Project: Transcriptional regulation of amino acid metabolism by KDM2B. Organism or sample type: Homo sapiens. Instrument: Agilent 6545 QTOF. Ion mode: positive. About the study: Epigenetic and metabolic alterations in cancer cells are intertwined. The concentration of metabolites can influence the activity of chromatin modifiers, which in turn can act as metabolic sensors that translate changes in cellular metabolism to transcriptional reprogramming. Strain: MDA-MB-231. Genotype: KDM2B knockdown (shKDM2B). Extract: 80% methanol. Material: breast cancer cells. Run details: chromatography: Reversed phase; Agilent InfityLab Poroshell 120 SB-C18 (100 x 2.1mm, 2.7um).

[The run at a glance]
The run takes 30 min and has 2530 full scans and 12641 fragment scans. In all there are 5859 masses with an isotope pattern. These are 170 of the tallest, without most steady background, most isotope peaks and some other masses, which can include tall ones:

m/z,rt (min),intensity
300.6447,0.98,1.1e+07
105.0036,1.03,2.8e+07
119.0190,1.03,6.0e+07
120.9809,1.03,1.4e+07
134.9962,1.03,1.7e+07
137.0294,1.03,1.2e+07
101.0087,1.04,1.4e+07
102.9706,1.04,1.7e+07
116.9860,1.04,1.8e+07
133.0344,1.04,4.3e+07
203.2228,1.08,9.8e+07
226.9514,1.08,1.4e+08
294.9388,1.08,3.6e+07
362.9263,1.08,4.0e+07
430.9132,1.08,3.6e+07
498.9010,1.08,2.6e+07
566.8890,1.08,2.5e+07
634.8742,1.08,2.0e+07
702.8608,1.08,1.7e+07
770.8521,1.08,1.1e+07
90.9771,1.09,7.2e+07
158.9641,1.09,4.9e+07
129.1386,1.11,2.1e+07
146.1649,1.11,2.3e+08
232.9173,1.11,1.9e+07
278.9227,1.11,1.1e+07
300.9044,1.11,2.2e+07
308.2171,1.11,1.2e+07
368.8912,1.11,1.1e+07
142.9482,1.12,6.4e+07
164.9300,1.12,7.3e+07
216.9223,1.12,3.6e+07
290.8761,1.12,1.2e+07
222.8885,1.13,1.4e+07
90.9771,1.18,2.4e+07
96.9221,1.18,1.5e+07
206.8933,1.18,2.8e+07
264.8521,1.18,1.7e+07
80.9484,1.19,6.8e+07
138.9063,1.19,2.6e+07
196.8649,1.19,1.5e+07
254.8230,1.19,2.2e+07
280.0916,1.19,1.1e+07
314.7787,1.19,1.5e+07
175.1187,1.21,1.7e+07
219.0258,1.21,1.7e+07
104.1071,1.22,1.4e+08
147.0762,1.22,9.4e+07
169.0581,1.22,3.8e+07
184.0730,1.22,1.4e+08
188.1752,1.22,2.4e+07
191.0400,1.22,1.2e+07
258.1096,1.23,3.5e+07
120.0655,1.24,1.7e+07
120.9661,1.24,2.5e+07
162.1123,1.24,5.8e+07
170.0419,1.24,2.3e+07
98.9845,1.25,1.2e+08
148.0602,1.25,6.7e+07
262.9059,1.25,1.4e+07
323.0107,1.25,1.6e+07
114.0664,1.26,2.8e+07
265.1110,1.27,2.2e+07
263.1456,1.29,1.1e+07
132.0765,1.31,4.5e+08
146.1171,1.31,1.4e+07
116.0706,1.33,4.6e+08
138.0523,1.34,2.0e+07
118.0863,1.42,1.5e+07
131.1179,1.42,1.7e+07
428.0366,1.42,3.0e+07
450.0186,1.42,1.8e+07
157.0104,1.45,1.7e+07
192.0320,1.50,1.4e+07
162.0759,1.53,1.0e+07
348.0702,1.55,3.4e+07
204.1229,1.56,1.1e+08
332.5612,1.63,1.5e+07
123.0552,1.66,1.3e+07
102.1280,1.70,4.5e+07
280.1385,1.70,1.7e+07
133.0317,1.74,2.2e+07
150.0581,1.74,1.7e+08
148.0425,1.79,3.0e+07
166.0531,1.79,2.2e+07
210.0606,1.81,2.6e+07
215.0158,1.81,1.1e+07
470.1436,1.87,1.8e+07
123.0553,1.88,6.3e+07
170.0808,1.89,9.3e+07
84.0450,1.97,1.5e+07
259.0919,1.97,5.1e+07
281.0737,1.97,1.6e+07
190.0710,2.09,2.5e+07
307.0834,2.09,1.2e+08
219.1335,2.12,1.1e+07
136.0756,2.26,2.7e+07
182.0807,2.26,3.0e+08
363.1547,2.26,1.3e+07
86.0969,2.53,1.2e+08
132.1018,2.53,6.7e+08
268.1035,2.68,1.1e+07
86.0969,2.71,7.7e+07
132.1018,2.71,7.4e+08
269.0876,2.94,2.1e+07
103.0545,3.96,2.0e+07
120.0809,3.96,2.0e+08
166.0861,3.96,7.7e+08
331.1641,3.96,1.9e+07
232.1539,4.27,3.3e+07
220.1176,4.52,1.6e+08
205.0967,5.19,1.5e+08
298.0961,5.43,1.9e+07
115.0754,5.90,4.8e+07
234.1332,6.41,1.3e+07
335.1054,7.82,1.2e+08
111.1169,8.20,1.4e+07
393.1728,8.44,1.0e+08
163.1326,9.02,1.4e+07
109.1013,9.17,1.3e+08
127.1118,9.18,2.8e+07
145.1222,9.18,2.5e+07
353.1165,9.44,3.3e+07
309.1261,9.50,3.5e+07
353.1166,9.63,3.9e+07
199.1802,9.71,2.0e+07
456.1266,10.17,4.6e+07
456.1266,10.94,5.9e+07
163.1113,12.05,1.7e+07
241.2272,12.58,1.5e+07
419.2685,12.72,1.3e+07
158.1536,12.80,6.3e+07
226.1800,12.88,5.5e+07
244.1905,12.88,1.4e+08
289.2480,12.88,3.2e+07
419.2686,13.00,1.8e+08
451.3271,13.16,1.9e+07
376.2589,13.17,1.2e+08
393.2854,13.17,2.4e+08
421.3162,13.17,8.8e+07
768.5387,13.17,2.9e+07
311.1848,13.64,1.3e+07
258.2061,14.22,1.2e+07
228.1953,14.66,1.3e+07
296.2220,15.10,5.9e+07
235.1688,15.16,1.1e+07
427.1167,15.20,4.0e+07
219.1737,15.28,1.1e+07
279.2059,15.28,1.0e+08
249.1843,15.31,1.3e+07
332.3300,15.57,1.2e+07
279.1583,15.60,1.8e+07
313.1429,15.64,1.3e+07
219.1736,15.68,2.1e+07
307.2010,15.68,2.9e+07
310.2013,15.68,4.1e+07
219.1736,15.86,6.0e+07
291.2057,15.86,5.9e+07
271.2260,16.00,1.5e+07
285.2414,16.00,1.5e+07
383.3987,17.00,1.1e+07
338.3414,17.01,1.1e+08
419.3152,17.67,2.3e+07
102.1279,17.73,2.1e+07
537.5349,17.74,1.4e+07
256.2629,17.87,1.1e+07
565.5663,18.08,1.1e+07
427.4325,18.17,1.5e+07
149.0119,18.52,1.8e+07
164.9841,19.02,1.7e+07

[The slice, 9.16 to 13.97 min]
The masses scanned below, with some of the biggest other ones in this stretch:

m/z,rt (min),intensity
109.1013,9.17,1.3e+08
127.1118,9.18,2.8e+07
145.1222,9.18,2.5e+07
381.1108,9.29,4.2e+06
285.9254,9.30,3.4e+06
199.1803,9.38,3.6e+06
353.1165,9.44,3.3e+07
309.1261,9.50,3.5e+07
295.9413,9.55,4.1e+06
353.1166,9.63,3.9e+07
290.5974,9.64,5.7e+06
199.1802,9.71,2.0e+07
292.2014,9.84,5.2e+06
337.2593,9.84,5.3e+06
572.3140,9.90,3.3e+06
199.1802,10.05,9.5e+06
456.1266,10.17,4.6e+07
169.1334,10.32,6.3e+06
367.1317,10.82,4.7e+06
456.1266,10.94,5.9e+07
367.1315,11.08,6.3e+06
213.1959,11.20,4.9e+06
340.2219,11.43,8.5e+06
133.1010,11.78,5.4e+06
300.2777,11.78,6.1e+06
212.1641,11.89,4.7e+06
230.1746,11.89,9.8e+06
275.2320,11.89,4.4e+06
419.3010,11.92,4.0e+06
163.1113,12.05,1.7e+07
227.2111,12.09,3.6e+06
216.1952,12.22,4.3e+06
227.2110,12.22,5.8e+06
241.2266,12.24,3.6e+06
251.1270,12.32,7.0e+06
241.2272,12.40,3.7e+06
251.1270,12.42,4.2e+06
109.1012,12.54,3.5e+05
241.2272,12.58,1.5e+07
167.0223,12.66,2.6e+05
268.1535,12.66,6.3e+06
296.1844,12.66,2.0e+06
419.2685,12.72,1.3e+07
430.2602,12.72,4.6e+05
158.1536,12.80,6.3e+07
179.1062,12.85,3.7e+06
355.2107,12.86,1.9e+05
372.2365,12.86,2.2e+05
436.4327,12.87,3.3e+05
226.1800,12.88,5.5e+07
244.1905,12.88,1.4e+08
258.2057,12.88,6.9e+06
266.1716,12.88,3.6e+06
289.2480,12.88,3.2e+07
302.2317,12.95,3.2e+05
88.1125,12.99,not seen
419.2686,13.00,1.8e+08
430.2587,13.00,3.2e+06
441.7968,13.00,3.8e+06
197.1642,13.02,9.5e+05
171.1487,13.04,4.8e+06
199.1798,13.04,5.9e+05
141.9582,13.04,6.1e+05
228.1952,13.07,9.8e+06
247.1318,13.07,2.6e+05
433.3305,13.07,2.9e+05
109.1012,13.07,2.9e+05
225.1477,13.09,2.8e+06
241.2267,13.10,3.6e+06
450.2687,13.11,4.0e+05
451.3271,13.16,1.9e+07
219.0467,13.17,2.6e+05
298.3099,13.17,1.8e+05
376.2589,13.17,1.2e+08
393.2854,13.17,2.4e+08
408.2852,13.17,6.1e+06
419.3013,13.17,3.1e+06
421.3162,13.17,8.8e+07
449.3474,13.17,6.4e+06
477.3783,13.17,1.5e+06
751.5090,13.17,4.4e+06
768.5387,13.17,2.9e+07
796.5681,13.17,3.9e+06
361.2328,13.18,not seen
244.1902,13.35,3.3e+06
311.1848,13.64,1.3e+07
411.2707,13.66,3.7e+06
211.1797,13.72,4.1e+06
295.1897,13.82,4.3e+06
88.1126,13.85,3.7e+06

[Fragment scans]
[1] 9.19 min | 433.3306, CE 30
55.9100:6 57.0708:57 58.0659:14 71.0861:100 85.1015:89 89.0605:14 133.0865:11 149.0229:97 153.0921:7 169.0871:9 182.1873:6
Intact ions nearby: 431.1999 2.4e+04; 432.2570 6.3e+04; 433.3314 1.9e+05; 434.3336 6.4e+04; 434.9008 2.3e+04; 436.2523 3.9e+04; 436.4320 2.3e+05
C27H45O4+; most likely C27H44O4 as [M+H]+. No structure assigned. Confidence 0.91. Class: Benzene and substituted derivatives.
Structure candidates for C27H44O4 [M+H]+, most likely first: CC(C)CCCCCCCOC(=O)c1ccccc1C(=O)OCCCCCCC(C)C: 0.14 | 2-O-decyl 1-O-nonyl benzene-1,2-dicarboxylate, CCCCCCCCCCOC(=O)c1ccccc1C(=O)OCCCCCCCCC: 0.09 | something else: 0.77
Peak formulas, by exact mass: 169.0871 = C9H13O3+ | 153.0921 = C9H13O2+ | 149.0229 = C8H5O3+ | 85.1015 = C6H13+ | 71.0861 = C5H11+ | 57.0708 = C4H9+

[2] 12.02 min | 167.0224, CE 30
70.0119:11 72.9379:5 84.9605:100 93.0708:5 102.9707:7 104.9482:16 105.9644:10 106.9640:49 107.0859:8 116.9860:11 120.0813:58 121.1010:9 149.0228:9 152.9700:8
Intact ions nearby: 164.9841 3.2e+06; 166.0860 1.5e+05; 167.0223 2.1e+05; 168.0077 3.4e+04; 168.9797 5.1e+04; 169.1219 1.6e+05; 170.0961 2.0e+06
Reads as inorganic or metal-containing ion. Confidence 0.80.

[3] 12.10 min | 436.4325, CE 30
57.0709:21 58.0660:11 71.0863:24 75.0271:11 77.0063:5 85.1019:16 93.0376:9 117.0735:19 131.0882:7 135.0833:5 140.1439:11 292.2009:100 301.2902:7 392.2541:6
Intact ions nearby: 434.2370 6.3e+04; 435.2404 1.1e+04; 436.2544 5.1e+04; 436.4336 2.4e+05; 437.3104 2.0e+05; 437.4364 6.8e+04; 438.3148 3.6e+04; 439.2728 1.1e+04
Small ions: 140.1439 C9H18N+, 85.1019 C6H13+, 71.0863 C5H11+. No confident formula. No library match.

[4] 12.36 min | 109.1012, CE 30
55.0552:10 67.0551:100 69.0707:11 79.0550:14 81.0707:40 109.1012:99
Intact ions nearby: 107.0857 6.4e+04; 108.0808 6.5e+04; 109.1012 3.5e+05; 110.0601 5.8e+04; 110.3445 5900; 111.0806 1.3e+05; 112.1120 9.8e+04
Ion formula C8H13+; adduct and structure open. Confidence 1.00.
Peak formulas, by exact mass: 109.1012 = precursor | 81.0707 = C6H9+ (loss of C2H4) | 79.0550 = C6H7+ (loss of C2H6) | 69.0707 = C5H9+ (loss of C3H4) | 67.0551 = C5H7+ (loss of C3H6) | 55.0552 = C4H7+ (loss of C4H6)

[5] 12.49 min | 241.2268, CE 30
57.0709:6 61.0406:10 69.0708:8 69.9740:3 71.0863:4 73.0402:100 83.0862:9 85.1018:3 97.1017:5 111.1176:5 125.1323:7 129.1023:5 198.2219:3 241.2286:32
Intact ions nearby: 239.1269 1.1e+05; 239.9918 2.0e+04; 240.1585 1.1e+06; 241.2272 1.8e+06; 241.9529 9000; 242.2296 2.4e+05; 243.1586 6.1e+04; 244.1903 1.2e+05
C14H29N2O+; most likely C14H28N2O as [M+H]+. No structure assigned. Confidence 0.88.
Structure candidates for C14H28N2O [M+H]+, most likely first: 4-undecylimidazolidin-2-one, CCCCCCCCCCCC1CNC(=O)N1: 0.08 | 5,5-dipentyl-1,3-diazinan-2-one, CCCCCC1(CCCCC)CNC(=O)NC1: 0.07 | 4,5,6-tri(propan-2-yl)-1,3-diazepan-2-one, CC(C)C1CNC(=O)NC(C(C)C)C1C(C)C: 0.04 | CCCCCC1(CCCCC)CCNC(=O)N1 (in silico): 0.03 | something else: 0.78
Peak formulas, by exact mass: 241.2286 = precursor | 129.1023 = C6H13N2O+ | 125.1323 = C9H17+ | 111.1176 = C8H15+ | 97.1017 = C7H13+ | 83.0862 = C6H11+ | 73.0402 = C2H5N2O+ | 69.0708 = C5H9+ | 57.0709 = C4H9+

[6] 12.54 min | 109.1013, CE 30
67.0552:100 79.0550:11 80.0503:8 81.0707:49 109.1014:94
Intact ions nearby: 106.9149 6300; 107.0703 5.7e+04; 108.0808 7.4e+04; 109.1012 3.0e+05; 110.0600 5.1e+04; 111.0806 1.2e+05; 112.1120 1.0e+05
Ion formula C8H13+; adduct and structure open. Confidence 1.00.
Peak formulas, by exact mass: 109.1014 = precursor | 81.0707 = C6H9+ (loss of C2H4) | 79.0550 = C6H7+ (loss of C2H6) | 67.0552 = C5H7+ (loss of C3H6)

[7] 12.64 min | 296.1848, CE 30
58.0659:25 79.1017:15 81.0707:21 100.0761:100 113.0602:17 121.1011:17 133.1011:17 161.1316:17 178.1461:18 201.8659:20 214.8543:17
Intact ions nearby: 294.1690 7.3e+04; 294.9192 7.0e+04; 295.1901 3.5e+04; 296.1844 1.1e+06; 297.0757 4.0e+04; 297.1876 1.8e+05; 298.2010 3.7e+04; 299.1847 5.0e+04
Ion formula C16H26NO4+; adduct and structure open. Confidence 0.96.
Peak formulas, by exact mass: 133.1011 = C10H13+ | 121.1011 = C9H13+ | 113.0602 = C6H9O2+ | 100.0761 = C5H10NO+ | 81.0707 = C6H9+ | 58.0659 = C3H8N+

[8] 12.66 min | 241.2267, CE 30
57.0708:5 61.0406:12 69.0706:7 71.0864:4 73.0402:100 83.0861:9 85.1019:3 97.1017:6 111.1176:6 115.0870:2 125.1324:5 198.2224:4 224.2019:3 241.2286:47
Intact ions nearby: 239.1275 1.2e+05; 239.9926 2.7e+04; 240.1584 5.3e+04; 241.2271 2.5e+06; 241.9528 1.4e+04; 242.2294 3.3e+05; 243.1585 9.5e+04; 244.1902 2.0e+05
C14H29N2O+; most likely C14H28N2O as [M+H]+. No structure assigned. Confidence 0.88.
Structure candidates for C14H28N2O [M+H]+, most likely first: 4-undecylimidazolidin-2-one, CCCCCCCCCCCC1CNC(=O)N1: 0.08 | 5,5-dipentyl-1,3-diazinan-2-one, CCCCCC1(CCCCC)CNC(=O)NC1: 0.07 | 4,5,6-tri(propan-2-yl)-1,3-diazepan-2-one, CC(C)C1CNC(=O)NC(C(C)C)C1C(C)C: 0.04 | CCCCCC1(CCCCC)CCNC(=O)N1 (in silico): 0.03 | something else: 0.78
Peak formulas, by exact mass: 241.2286 = precursor | 198.2224 = C13H28N+ (loss of HNCO) | 125.1324 = C9H17+ | 111.1176 = C8H15+ | 97.1017 = C7H13+ | 83.0861 = C6H11+ | 73.0402 = C2H5N2O+ | 71.0864 = C5H11+ | 69.0706 = C5H9+ | 57.0708 = C4H9+

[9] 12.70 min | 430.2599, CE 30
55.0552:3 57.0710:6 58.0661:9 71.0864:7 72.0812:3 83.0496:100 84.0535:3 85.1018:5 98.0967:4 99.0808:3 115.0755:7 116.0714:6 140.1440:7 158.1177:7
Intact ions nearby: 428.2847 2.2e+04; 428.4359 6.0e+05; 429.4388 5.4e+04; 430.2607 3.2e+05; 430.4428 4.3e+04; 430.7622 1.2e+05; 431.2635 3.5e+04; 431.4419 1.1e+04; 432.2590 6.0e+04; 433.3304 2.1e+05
Small ions: 140.1440 C9H18N+, 116.0714 C5H10NO2+, 115.0755 C6H11O2+, 85.1018 C6H13+, 83.0496 C5H7O+, 71.0864 C5H11+. No confident formula. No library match.

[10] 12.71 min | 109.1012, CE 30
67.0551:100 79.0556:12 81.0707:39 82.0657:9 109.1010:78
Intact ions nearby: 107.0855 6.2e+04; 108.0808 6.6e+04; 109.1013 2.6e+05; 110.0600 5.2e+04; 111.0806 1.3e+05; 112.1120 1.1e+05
Ion formula C8H13+; adduct and structure open. Confidence 1.00.
Peak formulas, by exact mass: 109.1010 = precursor | 81.0707 = C6H9+ (loss of C2H4) | 67.0551 = C5H7+ (loss of C3H6)

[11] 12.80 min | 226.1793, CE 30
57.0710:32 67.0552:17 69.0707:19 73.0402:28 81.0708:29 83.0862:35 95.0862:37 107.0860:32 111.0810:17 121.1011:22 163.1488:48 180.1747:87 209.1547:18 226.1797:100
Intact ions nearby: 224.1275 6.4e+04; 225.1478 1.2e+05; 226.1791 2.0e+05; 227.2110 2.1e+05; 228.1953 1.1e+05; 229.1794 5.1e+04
Ion formula C13H24NO2+; adduct and structure open. Confidence 1.00.
Peak formulas, by exact mass: 226.1797 = precursor | 209.1547 = C13H21O2+ (loss of NH3) | 180.1747 = C12H22N+ (loss of CH2O2) | 163.1488 = C12H19+ (loss of CH5NO2) | 121.1011 = C9H13+ | 111.0810 = C7H11O+ | 107.0860 = C8H11+ | 95.0862 = C7H11+ | 83.0862 = C6H11+ | 81.0708 = C6H9+ | 69.0707 = C5H9+ | 67.0552 = C5H7+ | 57.0710 = C4H9+

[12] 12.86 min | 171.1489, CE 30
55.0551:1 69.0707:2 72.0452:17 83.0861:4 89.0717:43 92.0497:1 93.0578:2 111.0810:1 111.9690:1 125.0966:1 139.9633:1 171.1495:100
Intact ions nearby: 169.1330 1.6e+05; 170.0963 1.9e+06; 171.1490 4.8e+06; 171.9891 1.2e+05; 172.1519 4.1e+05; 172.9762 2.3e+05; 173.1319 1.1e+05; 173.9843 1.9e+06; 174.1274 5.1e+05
Ion formula C9H19N2O+; adduct and structure open. Confidence 1.00.
Peak formulas, by exact mass: 171.1495 = precursor | 89.0717 = C3H9N2O+ (loss of C6H10) | 83.0861 = C6H11+ (loss of C3H8N2O) | 72.0452 = C3H6NO+ (loss of C6H13N) | 69.0707 = C5H9+

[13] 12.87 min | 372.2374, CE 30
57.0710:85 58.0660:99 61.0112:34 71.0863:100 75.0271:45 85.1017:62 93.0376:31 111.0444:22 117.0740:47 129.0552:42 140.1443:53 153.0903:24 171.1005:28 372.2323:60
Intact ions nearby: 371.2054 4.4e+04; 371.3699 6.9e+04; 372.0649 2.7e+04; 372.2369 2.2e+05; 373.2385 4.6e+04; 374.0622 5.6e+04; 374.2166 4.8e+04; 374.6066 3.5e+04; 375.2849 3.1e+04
Small ions: 140.1443 C9H18N+, 129.0552 C6H9O3+, 111.0444 C6H7O2+, 85.1017 C6H13+, 71.0863 C5H11+. No confident formula. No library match.

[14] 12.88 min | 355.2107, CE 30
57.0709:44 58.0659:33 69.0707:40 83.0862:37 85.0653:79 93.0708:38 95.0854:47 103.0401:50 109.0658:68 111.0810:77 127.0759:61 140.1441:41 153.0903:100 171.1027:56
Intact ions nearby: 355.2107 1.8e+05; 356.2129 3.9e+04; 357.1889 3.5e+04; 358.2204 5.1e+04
Tentative composition C19H31O6+. Confidence 0.76.
Peak formulas, by exact mass: 171.1027 = C9H15O3+ | 127.0759 = C7H11O2+ | 111.0810 = C7H11O+ | 109.0658 = C7H9O+ | 103.0401 = C4H7O3+ | 95.0854 = C7H11+ | 93.0708 = C7H9+ | 85.0653 = C5H9O+ | 83.0862 = C6H11+ | 69.0707 = C5H9+ | 57.0709 = C4H9+

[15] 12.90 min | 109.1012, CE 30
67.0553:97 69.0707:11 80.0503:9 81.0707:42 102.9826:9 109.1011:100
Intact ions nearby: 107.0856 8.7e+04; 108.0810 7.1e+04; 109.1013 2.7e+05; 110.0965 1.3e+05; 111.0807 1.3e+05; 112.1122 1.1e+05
Ion formula C8H13+; adduct and structure open. Confidence 1.00.
Peak formulas, by exact mass: 109.1011 = precursor | 81.0707 = C6H9+ (loss of C2H4) | 69.0707 = C5H9+ (loss of C3H4) | 67.0553 = C5H7+ (loss of C3H6)

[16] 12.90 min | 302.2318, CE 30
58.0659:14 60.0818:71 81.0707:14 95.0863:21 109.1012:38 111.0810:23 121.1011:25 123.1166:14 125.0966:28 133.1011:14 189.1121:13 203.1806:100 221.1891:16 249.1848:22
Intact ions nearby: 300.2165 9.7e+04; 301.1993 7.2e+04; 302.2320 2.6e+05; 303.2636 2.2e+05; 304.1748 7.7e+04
Ion formula C16H32NO4+; adduct and structure open. Confidence 1.00.
Peak formulas, by exact mass: 203.1806 = C15H23+ | 189.1121 = C9H17O4+ | 133.1011 = C10H13+ | 125.0966 = C8H13O+ | 123.1166 = C9H15+ | 121.1011 = C9H13+ | 111.0810 = C7H11O+ | 109.1012 = C8H13+ | 95.0863 = C7H11+ | 81.0707 = C6H9+

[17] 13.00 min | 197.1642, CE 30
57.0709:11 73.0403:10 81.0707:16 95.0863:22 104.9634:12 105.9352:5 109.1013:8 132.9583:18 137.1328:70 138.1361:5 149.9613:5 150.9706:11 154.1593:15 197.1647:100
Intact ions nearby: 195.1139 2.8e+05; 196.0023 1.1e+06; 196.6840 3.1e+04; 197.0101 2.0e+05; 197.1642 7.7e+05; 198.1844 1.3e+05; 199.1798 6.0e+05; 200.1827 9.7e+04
C11H21N2O+; most likely C11H20N2O as [M+H]+. No structure assigned. Confidence 0.93.
Structure candidates for C11H20N2O [M+H]+, most likely first: CC(C)=CCCC(C)=CCNC(N)=O (in silico): 0.06 | 7,7,9-trimethyl-1-oxa-3-azaspiro[4.5]dec-2-en-2-amine, CC1CC(C)(C)CC2(CN=C(N)O2)C1: 0.05 | something else: 0.89
Peak formulas, by exact mass: 197.1647 = precursor | 154.1593 = C10H20N+ (loss of HNCO) | 137.1328 = C10H17+ (loss of CH4N2O) | 109.1013 = C8H13+ (loss of C3H8N2O) | 95.0863 = C7H11+ | 81.0707 = C6H9+ | 73.0403 = C2H5N2O+ | 57.0709 = C4H9+

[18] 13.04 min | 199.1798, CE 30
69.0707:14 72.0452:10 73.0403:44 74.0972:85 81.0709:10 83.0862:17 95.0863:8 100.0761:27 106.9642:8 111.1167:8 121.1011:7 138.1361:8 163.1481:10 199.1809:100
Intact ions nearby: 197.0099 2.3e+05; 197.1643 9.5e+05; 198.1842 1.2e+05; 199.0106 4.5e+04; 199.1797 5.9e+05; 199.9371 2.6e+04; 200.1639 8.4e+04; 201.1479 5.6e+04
C11H23N2O+; most likely C11H22N2O as [M+H]+. No structure assigned. Confidence 0.91.
Structure candidates for C11H22N2O [M+H]+, most likely first: 3-cyclohexyl-1,1-diethylurea, CCN(CC)C(=O)NC1CCCCC1: 0.10 | something else: 0.90
Peak formulas, by exact mass: 199.1809 = precursor | 121.1011 = C9H13+ | 111.1167 = C8H15+ (loss of C3H8N2O) | 100.0761 = C5H10NO+ (loss of C6H13N) | 95.0863 = C7H11+ | 83.0862 = C6H11+ | 81.0709 = C6H9+ | 74.0972 = C4H12N+ | 73.0403 = C2H5N2O+ | 72.0452 = C3H6NO+ | 69.0707 = C5H9+

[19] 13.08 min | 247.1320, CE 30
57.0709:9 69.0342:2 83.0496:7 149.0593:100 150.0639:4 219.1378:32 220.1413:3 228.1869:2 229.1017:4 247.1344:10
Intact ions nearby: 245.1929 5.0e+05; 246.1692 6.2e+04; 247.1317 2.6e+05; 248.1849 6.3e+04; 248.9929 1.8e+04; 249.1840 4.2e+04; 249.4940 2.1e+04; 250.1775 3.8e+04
Tentative composition C15H19O3+. This ion alone may not settle the call. Confidence 0.70.
Peak formulas, by exact mass: 247.1344 = precursor | 219.1378 = C14H19O2+ (loss of CO) | 149.0593 = C9H9O2+ (loss of C6H10O) | 83.0496 = C5H7O+ | 57.0709 = C4H9+

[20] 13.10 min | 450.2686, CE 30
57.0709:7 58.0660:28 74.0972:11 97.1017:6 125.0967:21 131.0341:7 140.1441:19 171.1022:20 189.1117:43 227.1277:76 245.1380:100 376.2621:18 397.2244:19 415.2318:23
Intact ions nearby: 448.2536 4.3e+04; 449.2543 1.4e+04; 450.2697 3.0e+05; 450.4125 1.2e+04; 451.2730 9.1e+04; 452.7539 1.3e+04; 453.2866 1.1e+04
Ion formula C21H40NO9+; adduct and structure open. Confidence 1.00. Class: Glycerolipids.
Peak formulas, by exact mass: 397.2244 = C21H33O7+ (loss of 2 H2O + NH3) | 227.1277 = C12H19O4+ | 171.1022 = C9H15O3+ | 131.0341 = C5H7O4+ | 125.0967 = C8H13O+ | 97.1017 = C7H13+ | 57.0709 = C4H9+

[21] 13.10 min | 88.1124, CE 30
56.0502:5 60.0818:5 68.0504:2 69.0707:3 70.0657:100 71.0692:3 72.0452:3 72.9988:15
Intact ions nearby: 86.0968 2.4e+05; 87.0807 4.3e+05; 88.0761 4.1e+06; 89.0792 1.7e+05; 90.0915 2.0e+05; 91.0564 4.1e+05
No confident formula. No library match.

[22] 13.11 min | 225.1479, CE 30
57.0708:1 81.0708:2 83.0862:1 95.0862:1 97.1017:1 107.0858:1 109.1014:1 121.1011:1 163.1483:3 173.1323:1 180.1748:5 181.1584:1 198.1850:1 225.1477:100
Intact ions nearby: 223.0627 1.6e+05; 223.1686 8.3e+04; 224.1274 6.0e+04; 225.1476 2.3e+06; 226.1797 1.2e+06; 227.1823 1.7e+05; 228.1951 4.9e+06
Mass differences fit CO2 to 181.1584. Small ions: 163.1483 C12H19+, 121.1011 C9H13+, 109.1014 C8H13+, 107.0858 C8H11+, 97.1017 C7H13+, 95.0862 C7H11+, 83.0862 C6H11+, 81.0708 C6H9+. No confident formula. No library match.

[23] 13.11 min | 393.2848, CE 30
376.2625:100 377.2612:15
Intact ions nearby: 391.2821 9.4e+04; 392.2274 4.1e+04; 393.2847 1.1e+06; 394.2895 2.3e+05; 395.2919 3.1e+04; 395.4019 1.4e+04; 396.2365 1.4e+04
Tentative composition C21H37N4O3+.

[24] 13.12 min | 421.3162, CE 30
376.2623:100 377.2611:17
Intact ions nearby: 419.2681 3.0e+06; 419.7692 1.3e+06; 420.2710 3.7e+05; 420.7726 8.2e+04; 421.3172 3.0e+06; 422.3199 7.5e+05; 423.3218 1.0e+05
Tentative composition C23H41N4O3+.

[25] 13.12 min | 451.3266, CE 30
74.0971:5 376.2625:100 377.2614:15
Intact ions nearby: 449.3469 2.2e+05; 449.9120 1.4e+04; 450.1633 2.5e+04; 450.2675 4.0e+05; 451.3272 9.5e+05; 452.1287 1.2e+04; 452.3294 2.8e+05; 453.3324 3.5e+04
Small ions: 74.0971 C4H12N+. Tentative formulas, best first: C24H43N4O4+, score 0.62. Top candidate: [M+H]+ of C24H42N4O4. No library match.

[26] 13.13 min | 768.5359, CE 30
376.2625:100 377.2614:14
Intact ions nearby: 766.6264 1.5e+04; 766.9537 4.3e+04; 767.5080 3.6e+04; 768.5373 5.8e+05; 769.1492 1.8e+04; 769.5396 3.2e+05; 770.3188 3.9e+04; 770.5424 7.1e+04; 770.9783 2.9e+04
Comes out with scan 23, and the two masses fit one molecule, C21H33N3O3, as [M+NH4]+ there and [2M+NH4]+ here. Likely CC(C)(C)C(=O)Nc1cc(NC(=O)C(C)(C)C)cc(NC(=O)C(C)(C)C)c1 (C21H33N3O3, [2M+NH4]+). This ion alone may not settle the call. Confidence 0.71.
Peak formulas, by exact mass: 377.2614 = C25H33N2O+

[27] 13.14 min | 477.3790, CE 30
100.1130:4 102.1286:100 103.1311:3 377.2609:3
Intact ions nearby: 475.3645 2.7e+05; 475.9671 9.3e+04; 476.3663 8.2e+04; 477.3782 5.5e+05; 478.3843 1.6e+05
Tentative formulas, best first: C27H49N4O3+, score 0.80. Top candidate: [M+H]+ of C27H48N4O3. If C27H49N4O3+: fragments: 102.1286 C6H16N+, 100.1130 C6H14N+. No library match.

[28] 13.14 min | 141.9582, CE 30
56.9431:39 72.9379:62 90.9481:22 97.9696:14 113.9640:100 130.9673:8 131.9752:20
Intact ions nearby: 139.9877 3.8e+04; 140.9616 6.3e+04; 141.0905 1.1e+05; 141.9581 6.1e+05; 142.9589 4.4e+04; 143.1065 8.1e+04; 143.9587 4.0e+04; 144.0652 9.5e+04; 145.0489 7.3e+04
Reads as inorganic or metal-containing ion. Confidence 0.80.

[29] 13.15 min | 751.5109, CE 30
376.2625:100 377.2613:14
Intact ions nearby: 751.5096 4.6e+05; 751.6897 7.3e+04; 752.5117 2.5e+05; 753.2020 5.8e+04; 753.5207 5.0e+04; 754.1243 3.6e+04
Elutes with scan 23, and together they fit one molecule, C21H33N3O3, as [M+NH4]+ there and [2M+H]+ here. Likely CC(C)(C)C(=O)Nc1cc(NC(=O)C(C)(C)C)cc(NC(=O)C(C)(C)C)c1 (C21H33N3O3, [2M+H]+). This ion alone may not settle the call. Confidence 0.72.
Peak formulas, by exact mass: 377.2613 = C25H33N2O+

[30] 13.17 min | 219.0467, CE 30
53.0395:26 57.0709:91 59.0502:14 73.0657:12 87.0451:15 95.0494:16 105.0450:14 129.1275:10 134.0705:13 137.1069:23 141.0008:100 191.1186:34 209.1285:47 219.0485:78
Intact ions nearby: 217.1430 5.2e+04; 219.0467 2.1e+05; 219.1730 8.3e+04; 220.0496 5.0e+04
Ion formula C12H11O2S+; adduct and structure open. A better scan would help confirm this.

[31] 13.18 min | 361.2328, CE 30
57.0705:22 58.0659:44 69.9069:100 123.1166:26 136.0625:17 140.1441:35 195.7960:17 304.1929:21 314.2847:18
Small ions: 140.1441 C9H18N+, 136.0625 C5H6N5+, 58.0659 C3H8N+, 57.0705 C4H9+. Often a marker: 136.0625 (protonated adenine); isomers are possible. No confident formula. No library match.

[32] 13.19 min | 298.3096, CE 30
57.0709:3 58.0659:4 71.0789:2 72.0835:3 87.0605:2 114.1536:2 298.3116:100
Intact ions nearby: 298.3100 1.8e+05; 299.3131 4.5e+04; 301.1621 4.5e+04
C19H40NO+; most likely C19H39NO as [M+H]+. No structure assigned.

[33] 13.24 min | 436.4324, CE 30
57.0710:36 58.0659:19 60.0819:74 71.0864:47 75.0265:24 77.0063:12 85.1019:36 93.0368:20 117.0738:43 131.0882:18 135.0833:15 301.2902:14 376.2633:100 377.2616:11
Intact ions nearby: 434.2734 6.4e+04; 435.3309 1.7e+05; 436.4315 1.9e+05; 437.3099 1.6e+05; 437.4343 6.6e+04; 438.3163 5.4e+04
Small ions: 85.1019 C6H13+, 71.0864 C5H11+, 58.0659 C3H8N+. No confident formula. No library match.

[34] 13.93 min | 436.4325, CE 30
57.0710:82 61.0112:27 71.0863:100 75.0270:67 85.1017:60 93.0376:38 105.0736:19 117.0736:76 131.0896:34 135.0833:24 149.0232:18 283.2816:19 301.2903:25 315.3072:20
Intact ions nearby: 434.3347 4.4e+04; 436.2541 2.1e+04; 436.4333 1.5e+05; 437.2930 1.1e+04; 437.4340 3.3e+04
Small ions: 85.1017 C6H13+, 71.0863 C5H11+. No confident formula. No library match.

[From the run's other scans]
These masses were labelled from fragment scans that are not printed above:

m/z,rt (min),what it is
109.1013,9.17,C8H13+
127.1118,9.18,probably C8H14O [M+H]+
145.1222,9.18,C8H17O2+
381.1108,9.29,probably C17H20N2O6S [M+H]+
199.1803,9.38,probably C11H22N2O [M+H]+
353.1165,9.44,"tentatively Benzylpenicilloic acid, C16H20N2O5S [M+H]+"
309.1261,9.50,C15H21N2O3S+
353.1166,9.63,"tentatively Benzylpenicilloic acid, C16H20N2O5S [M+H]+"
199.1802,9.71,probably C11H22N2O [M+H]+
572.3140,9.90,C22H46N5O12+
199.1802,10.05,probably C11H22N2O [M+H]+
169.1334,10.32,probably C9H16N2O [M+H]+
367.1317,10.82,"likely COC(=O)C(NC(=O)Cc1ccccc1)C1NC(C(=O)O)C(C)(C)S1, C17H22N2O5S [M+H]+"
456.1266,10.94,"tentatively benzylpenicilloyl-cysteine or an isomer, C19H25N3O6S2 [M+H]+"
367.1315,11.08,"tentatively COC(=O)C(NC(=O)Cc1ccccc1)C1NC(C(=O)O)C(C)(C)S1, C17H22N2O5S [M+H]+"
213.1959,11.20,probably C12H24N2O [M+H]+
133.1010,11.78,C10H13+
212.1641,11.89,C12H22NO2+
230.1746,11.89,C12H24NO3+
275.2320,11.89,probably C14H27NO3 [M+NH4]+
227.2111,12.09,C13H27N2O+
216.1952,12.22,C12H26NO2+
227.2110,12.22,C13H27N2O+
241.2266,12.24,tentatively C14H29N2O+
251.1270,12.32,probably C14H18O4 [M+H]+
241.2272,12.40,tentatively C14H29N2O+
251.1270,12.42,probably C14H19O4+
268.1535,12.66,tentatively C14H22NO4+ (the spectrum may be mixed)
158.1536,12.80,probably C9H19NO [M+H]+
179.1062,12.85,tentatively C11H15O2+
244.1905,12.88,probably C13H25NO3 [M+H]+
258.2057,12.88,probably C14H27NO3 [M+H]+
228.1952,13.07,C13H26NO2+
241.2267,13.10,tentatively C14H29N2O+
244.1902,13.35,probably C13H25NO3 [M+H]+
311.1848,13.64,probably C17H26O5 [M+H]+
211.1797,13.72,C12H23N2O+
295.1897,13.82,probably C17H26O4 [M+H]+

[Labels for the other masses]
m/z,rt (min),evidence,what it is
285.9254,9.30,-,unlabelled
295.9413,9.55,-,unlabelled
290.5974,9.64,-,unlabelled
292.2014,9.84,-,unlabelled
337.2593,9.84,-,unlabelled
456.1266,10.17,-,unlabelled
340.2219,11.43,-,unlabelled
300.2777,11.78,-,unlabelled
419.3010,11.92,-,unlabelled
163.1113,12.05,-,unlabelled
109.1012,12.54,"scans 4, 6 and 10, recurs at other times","C8H13+ (perhaps background, or a peak's tail)"
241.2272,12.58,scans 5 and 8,probably C14H28N2O [M+H]+
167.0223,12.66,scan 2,probably an inorganic or metal-containing ion
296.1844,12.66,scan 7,C16H26NO4+
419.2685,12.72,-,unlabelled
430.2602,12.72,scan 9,unlabelled
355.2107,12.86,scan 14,tentatively C19H31O6+
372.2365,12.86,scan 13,unlabelled
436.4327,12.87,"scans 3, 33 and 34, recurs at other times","unlabelled (perhaps background, or a peak's tail)"
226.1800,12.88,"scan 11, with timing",probably [M+H-H2O]+ of the molecule that gives 244.1905 (C13H25NO3)
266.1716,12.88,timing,probably [M+Na]+ of the molecule that gives 244.1905 (C13H25NO3)
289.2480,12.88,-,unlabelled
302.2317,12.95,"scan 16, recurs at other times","C16H32NO4+ (perhaps background, or a peak's tail)"
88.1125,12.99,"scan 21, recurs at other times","unlabelled (perhaps background, or a peak's tail)"
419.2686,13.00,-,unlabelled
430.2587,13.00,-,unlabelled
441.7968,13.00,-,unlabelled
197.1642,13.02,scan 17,probably C11H20N2O [M+H]+
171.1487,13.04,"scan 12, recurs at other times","C9H19N2O+ (perhaps background, or a peak's tail)"
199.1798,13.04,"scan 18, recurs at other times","probably C11H22N2O [M+H]+ (perhaps background, or a peak's tail)"
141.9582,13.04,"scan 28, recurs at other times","probably an inorganic or metal-containing ion (perhaps background, or a peak's tail)"
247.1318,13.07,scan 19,tentatively C15H19O3+
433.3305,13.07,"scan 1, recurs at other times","probably C27H44O4 [M+H]+ (perhaps background, or a peak's tail)"
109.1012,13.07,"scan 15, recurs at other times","C8H13+ (perhaps background, or a peak's tail)"
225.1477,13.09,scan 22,unlabelled
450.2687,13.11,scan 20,C21H40NO9+
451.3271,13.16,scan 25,unlabelled
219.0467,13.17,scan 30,probably C12H11O2S+
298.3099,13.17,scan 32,probably C19H39NO [M+H]+
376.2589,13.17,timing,"probably [M+H]+ of the molecule that gives 768.5387 (C21H33N3O3), usually a lab contaminant"
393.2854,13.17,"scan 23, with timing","probably [M+NH4]+ of the molecule that gives 768.5387 (C21H33N3O3), usually a lab contaminant"
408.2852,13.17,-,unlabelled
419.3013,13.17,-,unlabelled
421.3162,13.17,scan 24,tentatively C23H41N4O3+
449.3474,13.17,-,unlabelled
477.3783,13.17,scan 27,unlabelled
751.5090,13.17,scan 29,"likely CC(C)(C)C(=O)Nc1cc(NC(=O)C(C)(C)C)cc(NC(=O)C(C)(C)C)c1, C21H33N3O3 [2M+H]+, usually a lab contaminant"
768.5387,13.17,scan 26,"likely CC(C)(C)C(=O)Nc1cc(NC(=O)C(C)(C)C)cc(NC(=O)C(C)(C)C)c1, C21H33N3O3 [2M+NH4]+, usually a lab contaminant"
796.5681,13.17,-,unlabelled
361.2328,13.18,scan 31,unlabelled
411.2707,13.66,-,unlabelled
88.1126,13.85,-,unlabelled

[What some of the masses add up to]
- At 12.88 min, 3 masses probably come from one molecule, C13H25NO3: 244.1905 [M+H]+, 266.1716 [M+Na]+ and 226.1800 [M+H-H2O]+.
- At 13.17 min, 3 masses probably come from one molecule, likely CC(C)(C)C(=O)Nc1cc(NC(=O)C(C)(C)C)cc(NC(=O)C(C)(C)C)c1 (C21H33N3O3), usually a lab contaminant: 768.5387 [2M+NH4]+, 376.2589 [M+H]+ and 393.2854 [M+NH4]+.